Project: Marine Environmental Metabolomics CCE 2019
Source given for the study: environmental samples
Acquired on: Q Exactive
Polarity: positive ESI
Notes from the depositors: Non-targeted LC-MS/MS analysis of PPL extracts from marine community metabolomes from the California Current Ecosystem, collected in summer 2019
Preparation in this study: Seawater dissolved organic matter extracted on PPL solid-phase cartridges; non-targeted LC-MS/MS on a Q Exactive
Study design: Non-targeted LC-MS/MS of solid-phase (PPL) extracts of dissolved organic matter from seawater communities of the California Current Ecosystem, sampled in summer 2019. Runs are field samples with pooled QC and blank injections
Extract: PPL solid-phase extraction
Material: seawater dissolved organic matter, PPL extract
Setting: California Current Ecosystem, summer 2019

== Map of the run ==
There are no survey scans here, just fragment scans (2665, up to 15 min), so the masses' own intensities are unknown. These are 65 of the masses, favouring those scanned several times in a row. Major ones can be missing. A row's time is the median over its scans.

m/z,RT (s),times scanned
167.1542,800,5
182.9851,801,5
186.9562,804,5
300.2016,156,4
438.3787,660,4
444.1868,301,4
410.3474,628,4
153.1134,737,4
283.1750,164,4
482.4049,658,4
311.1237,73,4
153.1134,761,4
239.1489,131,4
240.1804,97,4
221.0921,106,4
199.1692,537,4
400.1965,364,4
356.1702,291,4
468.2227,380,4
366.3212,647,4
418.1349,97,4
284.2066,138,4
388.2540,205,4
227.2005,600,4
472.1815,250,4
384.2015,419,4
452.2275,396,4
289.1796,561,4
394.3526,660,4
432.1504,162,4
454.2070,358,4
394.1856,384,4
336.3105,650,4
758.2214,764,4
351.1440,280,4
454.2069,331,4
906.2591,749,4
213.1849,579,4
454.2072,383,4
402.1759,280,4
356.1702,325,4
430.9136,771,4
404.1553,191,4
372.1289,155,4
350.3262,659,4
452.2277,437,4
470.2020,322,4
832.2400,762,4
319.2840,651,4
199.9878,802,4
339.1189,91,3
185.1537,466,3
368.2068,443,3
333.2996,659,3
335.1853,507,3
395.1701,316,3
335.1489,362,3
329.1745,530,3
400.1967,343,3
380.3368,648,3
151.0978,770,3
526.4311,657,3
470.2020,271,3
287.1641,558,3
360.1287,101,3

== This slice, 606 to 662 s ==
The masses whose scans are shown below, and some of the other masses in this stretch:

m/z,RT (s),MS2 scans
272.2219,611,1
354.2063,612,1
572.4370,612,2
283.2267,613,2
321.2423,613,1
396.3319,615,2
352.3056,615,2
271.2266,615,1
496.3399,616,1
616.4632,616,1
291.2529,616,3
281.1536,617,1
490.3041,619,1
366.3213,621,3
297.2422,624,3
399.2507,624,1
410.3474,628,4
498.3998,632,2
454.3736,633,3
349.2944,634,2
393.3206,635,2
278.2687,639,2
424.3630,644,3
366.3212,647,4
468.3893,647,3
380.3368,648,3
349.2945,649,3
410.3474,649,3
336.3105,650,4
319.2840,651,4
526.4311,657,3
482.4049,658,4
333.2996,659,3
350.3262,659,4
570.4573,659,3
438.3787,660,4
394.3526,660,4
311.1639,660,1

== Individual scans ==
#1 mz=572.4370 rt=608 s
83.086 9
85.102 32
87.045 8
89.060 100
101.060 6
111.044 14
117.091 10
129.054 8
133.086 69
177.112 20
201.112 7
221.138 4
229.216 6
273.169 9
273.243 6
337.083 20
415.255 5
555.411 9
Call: Peaks explained: 133.086 C6H13O3+, 89.060 C4H9O2+. Likely formula C28H58O10 ([M+NH4]+, ion C28H62NO10+). Confidence 0.93. Class: Organooxygen compounds.
Possible structures for C28H58O10 [M+NH4]+ (probability): CCCCCCCCCCOCCOCCOCCOCCOCCOCCOCCOCCOCCO (0.46); CC(C)CCCCCCCOCCOCCOCCOCCOCCOCCOCCOCCOCCO (0.05); not listed (0.49)

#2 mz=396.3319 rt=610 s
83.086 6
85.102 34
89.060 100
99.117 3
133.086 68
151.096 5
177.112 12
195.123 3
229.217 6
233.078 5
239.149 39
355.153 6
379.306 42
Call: Assigned ions: 379.306 C20H43O6+, 133.086 C6H13O3+, 89.060 C4H9O2+. Likely formula C20H42O6 ([M+NH4]+, ion C20H46NO6+). Confidence 0.95. Class: Organooxygen compounds.
Possible structures for C20H42O6 [M+NH4]+ (probability): 2-[2-[2-[2-(2-decoxyethoxy)ethoxy]ethoxy]ethoxy]ethanol, CCCCCCCCCCOCCOCCOCCOCCOCCO (0.52); CCCCC(C)CCCCOCCOCCOCCOCCOCCO (0.06); CCCCCCC(C)CCOCCOCCOCCOCCOCCO (0.05); CC(C)CCCCCCCOCCOCCOCCOCCOCCO (0.04); CCCCCC(C)CCCOCCOCCOCCOCCOCCO (0.04); not listed (0.29)

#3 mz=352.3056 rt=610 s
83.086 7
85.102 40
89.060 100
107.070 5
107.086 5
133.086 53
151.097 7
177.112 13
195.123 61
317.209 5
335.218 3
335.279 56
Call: Assigned ions: 335.279 C18H39O5+, 195.123 C8H19O5+, 85.102 C6H13+. Likely formula C18H38O5 ([M+NH4]+, ion C18H42NO5+). Confidence 0.97. Class: Organooxygen compounds.
Possible structures for C18H38O5 [M+NH4]+ (probability): 2-[2-[2-(2-decoxyethoxy)ethoxy]ethoxy]ethanol, CCCCCCCCCCOCCOCCOCCOCCO (0.37); 2-[2-[2-[2-(8-methylnonoxy)ethoxy]ethoxy]ethoxy]ethanol, CC(C)CCCCCCCOCCOCCOCCOCCO (0.05); not listed (0.58)

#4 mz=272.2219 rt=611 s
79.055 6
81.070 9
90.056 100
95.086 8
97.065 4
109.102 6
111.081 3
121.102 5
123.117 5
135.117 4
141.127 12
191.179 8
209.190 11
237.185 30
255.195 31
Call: Composition C15H30NO3+; not identified further. Confidence 1.00.

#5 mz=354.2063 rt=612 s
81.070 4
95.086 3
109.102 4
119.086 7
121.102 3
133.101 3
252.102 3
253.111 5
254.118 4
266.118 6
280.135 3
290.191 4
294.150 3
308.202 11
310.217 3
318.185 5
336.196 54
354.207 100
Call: Assigned product ions: 336.196 C22H26NO2+, 318.185 C22H24NO+, 308.202 C21H26NO+, 290.191 C21H24N+, 266.118 C17H16NO2+, 119.086 C9H11+. Composition C22H28NO3+; not identified further. Confidence 1.00.

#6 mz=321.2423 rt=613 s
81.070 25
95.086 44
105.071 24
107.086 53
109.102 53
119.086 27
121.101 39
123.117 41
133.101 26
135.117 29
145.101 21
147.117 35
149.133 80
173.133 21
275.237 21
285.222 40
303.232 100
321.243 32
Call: Fragments: 303.232 C20H31O2+, 149.133 C11H17+. Likely formula C20H32O3 ([M+H]+, ion C20H33O3+). Confidence 0.82. Class: Prenol lipids.

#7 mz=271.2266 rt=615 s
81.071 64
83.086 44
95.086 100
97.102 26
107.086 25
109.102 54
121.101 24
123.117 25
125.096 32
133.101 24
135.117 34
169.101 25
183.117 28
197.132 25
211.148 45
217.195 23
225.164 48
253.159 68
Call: Assigned product ions: 109.102 C8H13+, 95.086 C7H11+, 83.086 C6H11+, 81.071 C6H9+. Composition C16H31O3+; not identified further. Confidence 0.97.

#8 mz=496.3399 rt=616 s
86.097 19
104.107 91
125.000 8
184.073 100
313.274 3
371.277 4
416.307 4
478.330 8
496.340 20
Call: Assigned product ions: 184.073 C5H15NO4P+, 104.107 C5H14NO+. LPC 16:0, C24H50NO7P, [M+H]+; lysophosphatidylcholine by its class-specific fragments.

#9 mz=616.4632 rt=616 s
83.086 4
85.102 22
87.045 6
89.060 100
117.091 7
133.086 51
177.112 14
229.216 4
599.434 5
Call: Assigned product ions: 133.086 C6H13O3+, 89.060 C4H9O2+. Level 3: related to the [M+NH4]+ ion of Polidocanol, CCCCCCCCCCCCOCCOCCOCCOCCOCCOCCOCCOCCOCCO, with +O (+15.9949 Da). Ion C30H66NO11+, neutral C30H62O11. Most simply an extra oxygen (hydroxylated or oxidized form), position undetermined. The scaffold is a hypothesis.

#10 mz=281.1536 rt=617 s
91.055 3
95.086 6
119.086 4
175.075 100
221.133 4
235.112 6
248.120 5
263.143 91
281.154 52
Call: Peaks explained: 263.143 C19H19O+, 235.112 C17H15O+, 175.075 C11H11O2+. Likely formula C19H20O2 ([M+H]+, ion C19H21O2+). Confidence 0.82.

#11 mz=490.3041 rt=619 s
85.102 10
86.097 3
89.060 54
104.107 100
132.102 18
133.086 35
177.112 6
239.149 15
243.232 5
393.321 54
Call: Assigned ions: 393.321 C21H45O6+, 89.060 C4H9O2+. Composition C21H48NO9S+; not identified further. Confidence 0.96. Class: Organic sulfuric acids and derivatives.

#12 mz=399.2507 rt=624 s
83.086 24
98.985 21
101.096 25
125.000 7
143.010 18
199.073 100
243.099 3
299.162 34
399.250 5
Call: Fragment formulas: 199.073 C6H16O5P+, 101.096 C6H13O+, 98.985 H4O4P+, 83.086 C6H11+. Composition C18H40O7P+; not identified further. Confidence 1.00. Class: Organic phosphoric acids and derivatives.

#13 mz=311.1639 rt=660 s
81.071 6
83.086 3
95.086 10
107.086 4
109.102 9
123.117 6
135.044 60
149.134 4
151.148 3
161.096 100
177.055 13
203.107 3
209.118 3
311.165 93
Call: Assigned product ions: 161.096 C11H13O+, 135.044 C8H7O2+. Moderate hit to Avobenzone, COc1ccc(C(=O)CC(=O)c2ccc(C(C)(C)C)cc2)cc1; C20H22O3 as [M+H]+. The formula is firmer than the structure.

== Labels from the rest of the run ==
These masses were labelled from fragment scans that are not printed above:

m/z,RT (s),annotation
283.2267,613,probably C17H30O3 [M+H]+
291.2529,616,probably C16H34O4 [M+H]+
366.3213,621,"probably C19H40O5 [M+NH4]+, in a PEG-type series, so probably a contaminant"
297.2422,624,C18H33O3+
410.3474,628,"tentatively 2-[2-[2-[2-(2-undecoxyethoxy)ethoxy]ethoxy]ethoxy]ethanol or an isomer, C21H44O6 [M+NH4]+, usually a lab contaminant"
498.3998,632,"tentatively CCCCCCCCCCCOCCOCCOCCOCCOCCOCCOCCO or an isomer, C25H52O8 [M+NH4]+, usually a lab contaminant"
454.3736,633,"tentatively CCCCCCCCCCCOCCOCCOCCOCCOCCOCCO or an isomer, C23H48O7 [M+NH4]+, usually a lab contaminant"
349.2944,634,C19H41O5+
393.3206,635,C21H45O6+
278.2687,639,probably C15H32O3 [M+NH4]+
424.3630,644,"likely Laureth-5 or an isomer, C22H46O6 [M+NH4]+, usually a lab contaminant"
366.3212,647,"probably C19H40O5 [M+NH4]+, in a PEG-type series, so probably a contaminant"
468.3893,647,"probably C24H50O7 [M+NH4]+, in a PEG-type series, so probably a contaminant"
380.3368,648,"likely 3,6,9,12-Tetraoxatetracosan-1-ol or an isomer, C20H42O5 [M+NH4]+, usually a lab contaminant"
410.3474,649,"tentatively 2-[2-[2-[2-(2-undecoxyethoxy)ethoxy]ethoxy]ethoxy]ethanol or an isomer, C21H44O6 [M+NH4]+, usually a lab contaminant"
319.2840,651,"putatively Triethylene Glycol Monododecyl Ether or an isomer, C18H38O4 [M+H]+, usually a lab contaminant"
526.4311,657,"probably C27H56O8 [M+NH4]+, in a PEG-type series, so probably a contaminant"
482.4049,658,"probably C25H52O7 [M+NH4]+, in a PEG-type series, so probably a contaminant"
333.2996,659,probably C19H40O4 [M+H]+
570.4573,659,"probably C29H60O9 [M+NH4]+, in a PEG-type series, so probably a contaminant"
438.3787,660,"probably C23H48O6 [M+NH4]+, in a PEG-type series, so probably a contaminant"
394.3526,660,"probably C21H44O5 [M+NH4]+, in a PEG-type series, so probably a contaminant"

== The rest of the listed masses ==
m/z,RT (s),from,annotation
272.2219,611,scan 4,C15H30NO3+
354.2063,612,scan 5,C22H28NO3+
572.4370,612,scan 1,"probably C28H58O10 [M+NH4]+, in a PEG-type series, so probably a contaminant"
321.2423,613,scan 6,probably C20H32O3 [M+H]+
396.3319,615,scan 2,"probably C20H42O6 [M+NH4]+, in a PEG-type series, so probably a contaminant"
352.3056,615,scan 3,"probably C18H38O5 [M+NH4]+, in a PEG-type series, so probably a contaminant"
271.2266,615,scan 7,C16H31O3+
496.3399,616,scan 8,"LPC 16:0, C24H50NO7P [M+H]+"
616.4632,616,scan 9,"probably C30H62O11 [M+NH4]+, in a PEG-type series, so probably a contaminant"
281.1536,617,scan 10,probably C19H20O2 [M+H]+
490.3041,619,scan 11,C21H48NO9S+
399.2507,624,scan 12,C18H40O7P+
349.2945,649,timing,"probably [M+H]+ of the molecule that gives 366.3212 (C19H40O5), in a PEG-type series, so probably a contaminant"
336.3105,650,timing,"probably [M+NH4]+ of the molecule that gives 319.2840 (putatively Triethylene Glycol Monododecyl Ether or an isomer), usually a lab contaminant"
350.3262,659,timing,probably [M+NH4]+ of the molecule that gives 333.2996 (C19H40O4)
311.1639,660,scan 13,"tentatively Avobenzone or an isomer, C20H22O3 [M+H]+"

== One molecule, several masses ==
- At 647 s, 2 masses probably come from one molecule, C19H40O5, in a PEG-type series, so probably a contaminant: 366.3212 [M+NH4]+ and 349.2945 [M+H]+.
- At 651 s, 2 masses probably come from one molecule, putatively Triethylene Glycol Monododecyl Ether or an isomer (C18H38O4), usually a lab contaminant: 319.2840 [M+H]+ and 336.3105 [M+NH4]+.
- At 659 s, 2 masses probably come from one molecule, C19H40O4: 333.2996 [M+H]+ and 350.3262 [M+NH4]+.